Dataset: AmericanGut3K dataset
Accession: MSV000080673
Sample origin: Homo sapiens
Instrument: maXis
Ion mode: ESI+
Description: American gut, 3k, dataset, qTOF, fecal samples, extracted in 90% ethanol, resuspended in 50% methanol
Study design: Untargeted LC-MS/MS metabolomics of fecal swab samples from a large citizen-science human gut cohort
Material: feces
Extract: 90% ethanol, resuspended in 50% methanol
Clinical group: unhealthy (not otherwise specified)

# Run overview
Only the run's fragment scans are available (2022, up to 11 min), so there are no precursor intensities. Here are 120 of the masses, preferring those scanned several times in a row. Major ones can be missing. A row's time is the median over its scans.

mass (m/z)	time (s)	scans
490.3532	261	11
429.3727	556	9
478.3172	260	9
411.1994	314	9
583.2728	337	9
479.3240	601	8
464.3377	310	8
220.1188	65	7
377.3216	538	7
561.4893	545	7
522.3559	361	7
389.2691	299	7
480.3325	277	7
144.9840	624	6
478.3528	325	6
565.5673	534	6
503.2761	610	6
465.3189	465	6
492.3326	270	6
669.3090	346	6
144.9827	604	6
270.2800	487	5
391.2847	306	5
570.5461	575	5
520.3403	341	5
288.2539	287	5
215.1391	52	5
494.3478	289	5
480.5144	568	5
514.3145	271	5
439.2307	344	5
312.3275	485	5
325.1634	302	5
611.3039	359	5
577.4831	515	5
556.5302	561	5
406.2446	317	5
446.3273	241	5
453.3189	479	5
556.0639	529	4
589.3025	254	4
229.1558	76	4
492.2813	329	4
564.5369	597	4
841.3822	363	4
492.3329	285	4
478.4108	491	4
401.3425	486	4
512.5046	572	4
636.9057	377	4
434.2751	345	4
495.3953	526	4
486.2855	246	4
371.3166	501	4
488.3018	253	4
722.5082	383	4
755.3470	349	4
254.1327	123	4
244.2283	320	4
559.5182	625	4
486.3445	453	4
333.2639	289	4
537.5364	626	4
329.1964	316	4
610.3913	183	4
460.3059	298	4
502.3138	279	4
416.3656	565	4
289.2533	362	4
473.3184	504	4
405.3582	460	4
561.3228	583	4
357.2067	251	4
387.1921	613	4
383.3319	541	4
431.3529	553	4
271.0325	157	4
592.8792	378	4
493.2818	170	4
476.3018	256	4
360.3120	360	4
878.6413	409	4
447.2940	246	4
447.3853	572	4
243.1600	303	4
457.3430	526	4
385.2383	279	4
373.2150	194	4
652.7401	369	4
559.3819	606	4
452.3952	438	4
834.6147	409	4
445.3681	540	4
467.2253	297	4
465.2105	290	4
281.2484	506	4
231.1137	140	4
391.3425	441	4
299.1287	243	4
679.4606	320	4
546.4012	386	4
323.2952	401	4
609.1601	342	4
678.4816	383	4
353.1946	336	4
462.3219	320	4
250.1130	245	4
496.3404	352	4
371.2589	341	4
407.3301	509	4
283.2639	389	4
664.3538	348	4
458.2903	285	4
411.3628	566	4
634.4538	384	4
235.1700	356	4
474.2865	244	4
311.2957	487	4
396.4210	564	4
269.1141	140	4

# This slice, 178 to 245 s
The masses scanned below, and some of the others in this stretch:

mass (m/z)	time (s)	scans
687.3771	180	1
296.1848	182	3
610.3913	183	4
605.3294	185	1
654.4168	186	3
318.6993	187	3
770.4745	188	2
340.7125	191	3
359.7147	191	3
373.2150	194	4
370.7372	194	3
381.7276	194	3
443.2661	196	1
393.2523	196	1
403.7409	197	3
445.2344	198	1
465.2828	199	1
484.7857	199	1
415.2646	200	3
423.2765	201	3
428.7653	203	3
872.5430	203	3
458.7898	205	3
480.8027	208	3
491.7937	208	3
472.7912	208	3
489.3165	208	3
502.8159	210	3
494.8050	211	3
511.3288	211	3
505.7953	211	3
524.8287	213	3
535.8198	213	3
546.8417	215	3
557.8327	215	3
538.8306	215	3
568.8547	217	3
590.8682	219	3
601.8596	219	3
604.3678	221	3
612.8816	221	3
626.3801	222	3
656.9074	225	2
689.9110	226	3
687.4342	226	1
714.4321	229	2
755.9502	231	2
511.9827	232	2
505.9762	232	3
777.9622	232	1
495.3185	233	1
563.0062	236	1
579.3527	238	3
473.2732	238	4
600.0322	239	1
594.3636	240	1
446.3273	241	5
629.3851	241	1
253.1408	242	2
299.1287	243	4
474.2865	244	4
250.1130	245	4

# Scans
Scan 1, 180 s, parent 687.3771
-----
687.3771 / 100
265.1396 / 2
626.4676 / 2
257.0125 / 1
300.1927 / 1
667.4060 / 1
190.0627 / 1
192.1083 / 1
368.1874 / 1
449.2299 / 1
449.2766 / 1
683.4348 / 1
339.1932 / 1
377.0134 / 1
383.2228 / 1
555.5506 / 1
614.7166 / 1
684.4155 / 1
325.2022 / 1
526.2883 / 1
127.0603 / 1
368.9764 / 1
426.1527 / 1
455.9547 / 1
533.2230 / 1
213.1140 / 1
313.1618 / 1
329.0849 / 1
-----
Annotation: Best ion formula, uncertain: C29H60NaO16+. This ion alone may not settle the call.

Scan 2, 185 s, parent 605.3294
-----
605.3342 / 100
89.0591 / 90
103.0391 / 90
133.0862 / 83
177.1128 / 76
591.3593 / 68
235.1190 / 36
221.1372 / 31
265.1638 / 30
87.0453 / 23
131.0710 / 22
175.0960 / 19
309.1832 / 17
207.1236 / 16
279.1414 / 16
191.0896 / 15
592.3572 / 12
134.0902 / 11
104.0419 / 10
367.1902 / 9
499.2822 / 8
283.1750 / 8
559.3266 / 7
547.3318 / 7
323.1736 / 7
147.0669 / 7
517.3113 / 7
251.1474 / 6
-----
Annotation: Small ions: 103.0391 C4H7O3+, 87.0453 C4H7O2+.

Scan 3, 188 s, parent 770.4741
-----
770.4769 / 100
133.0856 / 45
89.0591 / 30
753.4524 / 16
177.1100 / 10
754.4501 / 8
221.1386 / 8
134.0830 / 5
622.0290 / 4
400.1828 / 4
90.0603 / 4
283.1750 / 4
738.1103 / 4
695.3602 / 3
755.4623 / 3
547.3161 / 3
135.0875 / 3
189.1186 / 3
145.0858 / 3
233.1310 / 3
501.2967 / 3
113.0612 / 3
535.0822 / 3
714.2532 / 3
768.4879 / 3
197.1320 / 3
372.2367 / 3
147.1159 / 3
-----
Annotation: Losses from the precursor: NH3 to 753.4524. Small ions: 113.0612 C6H9O2+, 89.0591 C4H9O2+. Commonly read as 89.0591 (polyethylene glycol unit), though other structures fit.

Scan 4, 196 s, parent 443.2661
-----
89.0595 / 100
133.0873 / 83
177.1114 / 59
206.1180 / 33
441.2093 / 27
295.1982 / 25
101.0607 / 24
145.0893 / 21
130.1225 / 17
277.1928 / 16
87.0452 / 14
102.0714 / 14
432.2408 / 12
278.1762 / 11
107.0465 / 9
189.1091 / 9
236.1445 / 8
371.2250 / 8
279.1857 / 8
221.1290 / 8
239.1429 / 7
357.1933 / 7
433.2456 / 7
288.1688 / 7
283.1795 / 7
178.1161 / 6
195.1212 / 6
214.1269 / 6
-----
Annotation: Small ions: 101.0607 C5H9O2+, 89.0595 C4H9O2+, 87.0452 C4H7O2+. Commonly read as 89.0595 (polyethylene glycol unit), though other structures fit.

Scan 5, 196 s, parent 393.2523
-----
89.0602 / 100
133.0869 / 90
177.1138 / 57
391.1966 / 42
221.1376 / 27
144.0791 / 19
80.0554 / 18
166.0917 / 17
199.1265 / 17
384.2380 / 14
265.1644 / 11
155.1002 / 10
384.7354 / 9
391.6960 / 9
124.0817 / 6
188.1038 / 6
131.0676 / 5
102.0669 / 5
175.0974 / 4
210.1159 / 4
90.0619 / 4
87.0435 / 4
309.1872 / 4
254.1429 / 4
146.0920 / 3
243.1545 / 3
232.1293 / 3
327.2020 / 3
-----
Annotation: Small ions: 89.0602 C4H9O2+. Commonly read as 89.0602 (polyethylene glycol unit), though other structures fit.

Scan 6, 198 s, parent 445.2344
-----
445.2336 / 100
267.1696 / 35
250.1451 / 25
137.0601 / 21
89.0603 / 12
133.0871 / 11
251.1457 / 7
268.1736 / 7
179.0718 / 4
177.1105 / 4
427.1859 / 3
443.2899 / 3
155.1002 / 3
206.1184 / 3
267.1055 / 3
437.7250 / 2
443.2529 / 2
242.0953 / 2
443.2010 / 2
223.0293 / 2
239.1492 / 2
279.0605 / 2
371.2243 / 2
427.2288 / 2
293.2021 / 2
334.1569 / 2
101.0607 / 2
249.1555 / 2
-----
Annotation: Ion C24H33N2O6+, likely [M+H]+ of C24H32N2O6; structure open. Estimated probability 0.75.
Structure candidates for C24H32N2O6 [M+H]+, most likely first: JBIR-94, COc1cc(CCC(=O)NCCCCNC(=O)CCc2ccc(O)c(OC)c2)ccc1O, p=38% | other, p=62%
Annotated peaks: 445.2336: precursor | 371.2243: C23H31O4+ loss of CH2N2O2 | 293.2021: C20H25N2+ | 250.1451: C14H20NO3+ | 239.1492: C10H23O6+ | 206.1184: C12H16NO2+ | 179.0718: C10H11O3+ | 137.0601: C8H9O2+ | 101.0607: C5H9O2+

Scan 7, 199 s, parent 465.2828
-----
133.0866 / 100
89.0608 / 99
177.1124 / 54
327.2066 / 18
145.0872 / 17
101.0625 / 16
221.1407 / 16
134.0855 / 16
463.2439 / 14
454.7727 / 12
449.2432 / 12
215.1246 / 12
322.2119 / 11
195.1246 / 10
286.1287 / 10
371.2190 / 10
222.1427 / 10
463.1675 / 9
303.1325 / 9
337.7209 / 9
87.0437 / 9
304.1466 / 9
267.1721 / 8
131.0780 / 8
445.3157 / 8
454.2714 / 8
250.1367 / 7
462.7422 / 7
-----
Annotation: Small ions: 145.0872 C7H13O3+, 89.0608 C4H9O2+, 87.0437 C4H7O2+. Commonly read as 89.0608 (polyethylene glycol unit), though other structures fit.

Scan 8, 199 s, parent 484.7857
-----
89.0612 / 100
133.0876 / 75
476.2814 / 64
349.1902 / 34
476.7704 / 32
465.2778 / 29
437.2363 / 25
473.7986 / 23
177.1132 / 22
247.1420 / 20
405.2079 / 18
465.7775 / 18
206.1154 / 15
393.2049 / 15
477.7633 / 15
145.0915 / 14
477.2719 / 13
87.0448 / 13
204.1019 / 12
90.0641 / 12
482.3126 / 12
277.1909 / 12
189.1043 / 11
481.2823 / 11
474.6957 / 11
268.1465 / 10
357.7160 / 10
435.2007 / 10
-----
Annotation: Small ions: 89.0612 C4H9O2+, 87.0448 C4H7O2+. Commonly read as 89.0612 (polyethylene glycol unit), though other structures fit.

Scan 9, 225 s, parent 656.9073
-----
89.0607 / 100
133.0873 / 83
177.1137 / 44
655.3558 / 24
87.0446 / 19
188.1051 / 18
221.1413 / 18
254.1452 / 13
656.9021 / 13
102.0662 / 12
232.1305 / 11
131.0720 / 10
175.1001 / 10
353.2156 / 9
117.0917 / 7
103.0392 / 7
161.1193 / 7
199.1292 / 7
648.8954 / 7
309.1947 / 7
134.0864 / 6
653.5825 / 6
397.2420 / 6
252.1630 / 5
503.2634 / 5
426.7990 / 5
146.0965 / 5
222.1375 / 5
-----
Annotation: Small ions: 146.0965 C10H12N+, 131.0720 C6H11O3+, 103.0392 C4H7O3+, 102.0662 C3H8N3O+, 89.0607 C4H9O2+, 87.0446 C4H7O2+. Commonly read as 89.0607 (polyethylene glycol unit), though other structures fit.

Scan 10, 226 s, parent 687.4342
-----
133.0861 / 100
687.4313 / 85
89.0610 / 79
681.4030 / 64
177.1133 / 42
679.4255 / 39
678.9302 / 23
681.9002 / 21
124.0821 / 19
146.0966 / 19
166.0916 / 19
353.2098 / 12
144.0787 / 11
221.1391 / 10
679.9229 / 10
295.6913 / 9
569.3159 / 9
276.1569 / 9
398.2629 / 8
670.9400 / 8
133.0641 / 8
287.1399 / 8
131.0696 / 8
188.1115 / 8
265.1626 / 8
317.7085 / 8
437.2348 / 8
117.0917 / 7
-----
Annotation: Small ions: 146.0966 C10H12N+, 89.0610 C4H9O2+. Commonly read as 89.0610 (polyethylene glycol unit), though other structures fit.

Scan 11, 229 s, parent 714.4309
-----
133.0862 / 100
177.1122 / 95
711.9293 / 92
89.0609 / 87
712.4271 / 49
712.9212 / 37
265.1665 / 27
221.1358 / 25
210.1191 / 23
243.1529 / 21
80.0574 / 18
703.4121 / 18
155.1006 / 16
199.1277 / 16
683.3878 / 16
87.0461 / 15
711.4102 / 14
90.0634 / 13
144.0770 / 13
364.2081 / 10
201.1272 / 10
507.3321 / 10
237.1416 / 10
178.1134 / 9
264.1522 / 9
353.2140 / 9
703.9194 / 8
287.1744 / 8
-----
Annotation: Small ions: 144.0770 C5H10N3O2+, 89.0609 C4H9O2+. Commonly read as 89.0609 (polyethylene glycol unit), though other structures fit.

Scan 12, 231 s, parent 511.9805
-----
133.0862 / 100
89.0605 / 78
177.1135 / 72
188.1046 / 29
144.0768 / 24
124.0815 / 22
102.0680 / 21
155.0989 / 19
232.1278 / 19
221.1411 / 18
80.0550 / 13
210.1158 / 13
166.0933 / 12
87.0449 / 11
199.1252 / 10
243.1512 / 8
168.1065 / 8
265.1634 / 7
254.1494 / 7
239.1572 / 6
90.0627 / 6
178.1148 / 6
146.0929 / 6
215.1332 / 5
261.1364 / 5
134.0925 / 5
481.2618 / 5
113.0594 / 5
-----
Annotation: Small ions: 146.0929 C5H12N3O2+, 144.0768 C5H10N3O2+, 89.0605 C4H9O2+, 87.0449 C4H7O2+. Commonly read as 89.0605 (polyethylene glycol unit), though other structures fit.

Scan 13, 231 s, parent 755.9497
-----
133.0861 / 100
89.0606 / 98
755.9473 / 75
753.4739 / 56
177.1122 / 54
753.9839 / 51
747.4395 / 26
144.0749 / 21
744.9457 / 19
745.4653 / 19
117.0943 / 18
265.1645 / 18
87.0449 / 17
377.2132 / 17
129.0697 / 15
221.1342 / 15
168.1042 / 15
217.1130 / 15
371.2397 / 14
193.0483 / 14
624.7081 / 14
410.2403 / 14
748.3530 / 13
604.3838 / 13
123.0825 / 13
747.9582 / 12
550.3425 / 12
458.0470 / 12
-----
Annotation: Small ions: 89.0606 C4H9O2+, 87.0449 C4H7O2+. Commonly read as 89.0606 (polyethylene glycol unit), though other structures fit.

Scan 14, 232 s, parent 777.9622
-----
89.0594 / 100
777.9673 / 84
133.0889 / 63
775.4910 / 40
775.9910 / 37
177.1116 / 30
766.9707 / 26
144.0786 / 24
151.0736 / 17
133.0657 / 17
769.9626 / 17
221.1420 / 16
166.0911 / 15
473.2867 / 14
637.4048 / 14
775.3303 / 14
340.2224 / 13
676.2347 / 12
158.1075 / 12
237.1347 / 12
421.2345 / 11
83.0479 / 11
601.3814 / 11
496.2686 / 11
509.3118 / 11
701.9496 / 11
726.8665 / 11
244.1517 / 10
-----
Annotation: Small ions: 89.0594 C4H9O2+. Commonly read as 89.0594 (polyethylene glycol unit), though other structures fit.

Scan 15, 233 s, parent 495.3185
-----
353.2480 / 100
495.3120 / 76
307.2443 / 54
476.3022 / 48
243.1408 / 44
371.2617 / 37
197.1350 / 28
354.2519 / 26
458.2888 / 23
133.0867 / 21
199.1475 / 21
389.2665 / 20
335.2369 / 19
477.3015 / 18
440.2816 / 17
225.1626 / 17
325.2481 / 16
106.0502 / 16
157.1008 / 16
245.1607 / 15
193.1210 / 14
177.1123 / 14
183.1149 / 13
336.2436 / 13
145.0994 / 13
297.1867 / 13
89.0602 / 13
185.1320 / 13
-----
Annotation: Small ions: 106.0502 C3H8NO3+, 89.0602 C4H9O2+.

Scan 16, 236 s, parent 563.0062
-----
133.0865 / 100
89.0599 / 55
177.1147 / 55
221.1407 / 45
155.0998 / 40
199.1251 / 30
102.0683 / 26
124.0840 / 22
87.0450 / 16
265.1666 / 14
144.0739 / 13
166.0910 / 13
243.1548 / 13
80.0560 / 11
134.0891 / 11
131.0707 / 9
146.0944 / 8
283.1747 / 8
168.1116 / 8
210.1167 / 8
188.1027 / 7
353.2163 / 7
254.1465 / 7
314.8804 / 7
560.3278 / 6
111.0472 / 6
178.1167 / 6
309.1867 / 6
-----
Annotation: Small ions: 89.0599 C4H9O2+, 87.0450 C4H7O2+. Commonly read as 89.0599 (polyethylene glycol unit), though other structures fit.

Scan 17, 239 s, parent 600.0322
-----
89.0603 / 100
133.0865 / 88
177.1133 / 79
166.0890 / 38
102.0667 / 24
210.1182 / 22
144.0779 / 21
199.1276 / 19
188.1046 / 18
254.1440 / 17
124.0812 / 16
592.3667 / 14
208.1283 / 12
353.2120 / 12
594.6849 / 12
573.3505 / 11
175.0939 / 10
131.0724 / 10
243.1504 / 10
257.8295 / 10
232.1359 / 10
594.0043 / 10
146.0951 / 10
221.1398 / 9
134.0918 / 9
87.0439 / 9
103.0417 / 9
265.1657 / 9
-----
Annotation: Small ions: 89.0603 C4H9O2+, 87.0439 C4H7O2+. Commonly read as 89.0603 (polyethylene glycol unit), though other structures fit.

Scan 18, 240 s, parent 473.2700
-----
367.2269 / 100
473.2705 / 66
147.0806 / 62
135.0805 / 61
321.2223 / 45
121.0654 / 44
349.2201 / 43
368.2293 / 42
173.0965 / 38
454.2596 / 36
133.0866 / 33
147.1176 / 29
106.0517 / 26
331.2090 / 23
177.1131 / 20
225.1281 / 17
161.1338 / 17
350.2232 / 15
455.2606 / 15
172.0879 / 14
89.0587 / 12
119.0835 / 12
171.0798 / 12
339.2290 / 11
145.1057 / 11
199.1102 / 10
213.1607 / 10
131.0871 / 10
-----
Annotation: Best ion formula, uncertain: C20H37N6O7+. The call may need more than this one scan. Estimated probability 0.61.
Annotated peaks: 473.2705: precursor | 349.2201: C13H29N6O5+ | 331.2090: C13H27N6O4+ | 225.1281: C16H17O+ | 213.1607: C11H21N2O2+ | 199.1102: C12H13N3+• | 177.1131: C8H17O4+ | 173.0965: C12H13O+ | 172.0879: C10H10N3+ | 171.0798: C10H9N3+• | 161.1338: C12H17+ | 147.1176: C11H15+ | 147.0806: C10H11O+ | 135.0805: C9H11O+ | 131.0871: C10H11+ | 121.0654: C8H9O+

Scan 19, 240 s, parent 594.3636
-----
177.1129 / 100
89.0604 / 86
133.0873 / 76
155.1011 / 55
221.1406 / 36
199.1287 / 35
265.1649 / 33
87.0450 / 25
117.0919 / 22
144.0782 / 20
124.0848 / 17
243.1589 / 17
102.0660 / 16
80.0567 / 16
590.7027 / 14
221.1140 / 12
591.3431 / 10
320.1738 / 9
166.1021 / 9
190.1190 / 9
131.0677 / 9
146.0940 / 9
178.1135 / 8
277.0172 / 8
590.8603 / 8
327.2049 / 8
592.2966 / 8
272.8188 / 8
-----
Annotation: Small ions: 117.0919 C6H13O2+, 102.0660 C3H8N3O+, 89.0604 C4H9O2+, 87.0450 C4H7O2+. Commonly read as 89.0604 (polyethylene glycol unit), though other structures fit.

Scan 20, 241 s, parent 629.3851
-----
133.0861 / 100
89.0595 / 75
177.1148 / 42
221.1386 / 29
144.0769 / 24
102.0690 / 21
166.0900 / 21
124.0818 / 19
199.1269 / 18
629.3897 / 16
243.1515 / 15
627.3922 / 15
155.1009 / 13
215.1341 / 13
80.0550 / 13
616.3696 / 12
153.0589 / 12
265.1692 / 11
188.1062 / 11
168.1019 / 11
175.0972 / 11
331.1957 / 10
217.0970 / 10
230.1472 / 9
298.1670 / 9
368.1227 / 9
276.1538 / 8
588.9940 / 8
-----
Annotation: Best ion formula, uncertain: C33H57O11+. The call may need more than this one scan. Estimated probability 0.60.
Annotated peaks: 629.3897: precursor | 221.1386: C10H21O5+ | 175.0972: C8H15O4+ | 89.0595: C4H9O2+

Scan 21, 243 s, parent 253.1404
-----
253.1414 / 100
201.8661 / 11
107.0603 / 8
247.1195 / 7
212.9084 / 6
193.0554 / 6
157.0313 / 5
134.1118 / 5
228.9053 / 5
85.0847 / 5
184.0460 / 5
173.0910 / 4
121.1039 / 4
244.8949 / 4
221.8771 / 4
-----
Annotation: Best ion formula, uncertain: C12H22NaO4+. A better scan would help confirm this.

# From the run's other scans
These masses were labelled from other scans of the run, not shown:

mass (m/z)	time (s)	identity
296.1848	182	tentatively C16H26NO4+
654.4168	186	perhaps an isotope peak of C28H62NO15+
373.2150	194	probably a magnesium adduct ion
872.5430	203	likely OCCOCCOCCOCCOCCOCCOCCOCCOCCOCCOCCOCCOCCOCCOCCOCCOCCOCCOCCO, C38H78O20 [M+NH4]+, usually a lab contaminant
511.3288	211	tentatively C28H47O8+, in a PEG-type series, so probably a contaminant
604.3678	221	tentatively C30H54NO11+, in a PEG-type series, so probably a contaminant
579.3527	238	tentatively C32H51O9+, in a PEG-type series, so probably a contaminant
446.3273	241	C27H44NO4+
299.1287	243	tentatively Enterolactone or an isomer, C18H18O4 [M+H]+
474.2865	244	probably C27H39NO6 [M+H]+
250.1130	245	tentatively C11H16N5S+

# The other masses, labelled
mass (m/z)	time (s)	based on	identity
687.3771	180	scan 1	tentatively C29H60NaO16+
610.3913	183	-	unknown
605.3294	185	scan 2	unknown
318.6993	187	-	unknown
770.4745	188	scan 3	unknown
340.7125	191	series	probably an ethoxylated polymer, in a series with steps of C2H4O
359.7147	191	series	probably an ethoxylated polymer, in a series with steps of C2H4O
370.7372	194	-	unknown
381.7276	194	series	probably an ethoxylated polymer, in a series with steps of C2H4O
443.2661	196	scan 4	unknown
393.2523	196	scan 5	unknown
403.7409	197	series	probably an ethoxylated polymer, in a series with steps of C2H4O
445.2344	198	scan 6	probably C24H32N2O6 [M+H]+
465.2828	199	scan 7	unknown
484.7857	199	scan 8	unknown
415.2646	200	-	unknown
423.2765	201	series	probably an ethoxylated polymer, in a series with steps of C2H4O
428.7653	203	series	probably an ethoxylated polymer, in a series with steps of C2H4O
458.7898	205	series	probably an ethoxylated polymer, in a series with steps of C2H4O
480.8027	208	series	probably an ethoxylated polymer, in a series with steps of C2H4O
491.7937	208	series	probably an ethoxylated polymer, in a series with steps of C2H4O
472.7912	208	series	probably an ethoxylated polymer, in a series with steps of C2H4O
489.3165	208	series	probably an ethoxylated polymer, in a series with steps of C2H4O
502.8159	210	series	probably an ethoxylated polymer, in a series with steps of C2H4O
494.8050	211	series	probably an ethoxylated polymer, in a series with steps of C2H4O
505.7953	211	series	probably an ethoxylated polymer, in a series with steps of C2H4O
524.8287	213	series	probably an ethoxylated polymer, in a series with steps of C2H4O
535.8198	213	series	probably an ethoxylated polymer, in a series with steps of C2H4O
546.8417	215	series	probably an ethoxylated polymer, in a series with steps of C2H4O
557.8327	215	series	probably an ethoxylated polymer, in a series with steps of C2H4O
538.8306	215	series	probably an ethoxylated polymer, in a series with steps of C2H4O
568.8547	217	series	probably an ethoxylated polymer, in a series with steps of C2H4O
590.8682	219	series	probably an ethoxylated polymer, in a series with steps of C2H4O
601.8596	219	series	probably an ethoxylated polymer, in a series with steps of C2H4O
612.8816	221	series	probably an ethoxylated polymer, in a series with steps of C2H4O
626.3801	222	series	probably an ethoxylated polymer, in a series with steps of C2H4O
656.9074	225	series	probably an ethoxylated polymer, in a series with steps of C2H4O
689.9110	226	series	probably an ethoxylated polymer, in a series with steps of C2H4O
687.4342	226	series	probably an ethoxylated polymer, in a series with steps of C2H4O
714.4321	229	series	probably an ethoxylated polymer, in a series with steps of C2H4O
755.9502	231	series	probably an ethoxylated polymer, in a series with steps of C2H4O
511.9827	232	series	probably an ethoxylated polymer, in a series with steps of C2H4O
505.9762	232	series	probably an ethoxylated polymer, in a series with steps of C2H4O
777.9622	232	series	probably an ethoxylated polymer, in a series with steps of C2H4O
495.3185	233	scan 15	unknown
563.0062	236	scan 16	unknown
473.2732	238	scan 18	tentatively C20H37N6O7+
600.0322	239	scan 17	unknown
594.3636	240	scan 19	unknown
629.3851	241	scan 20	tentatively C33H57O11+
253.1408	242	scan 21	tentatively C12H22NaO4+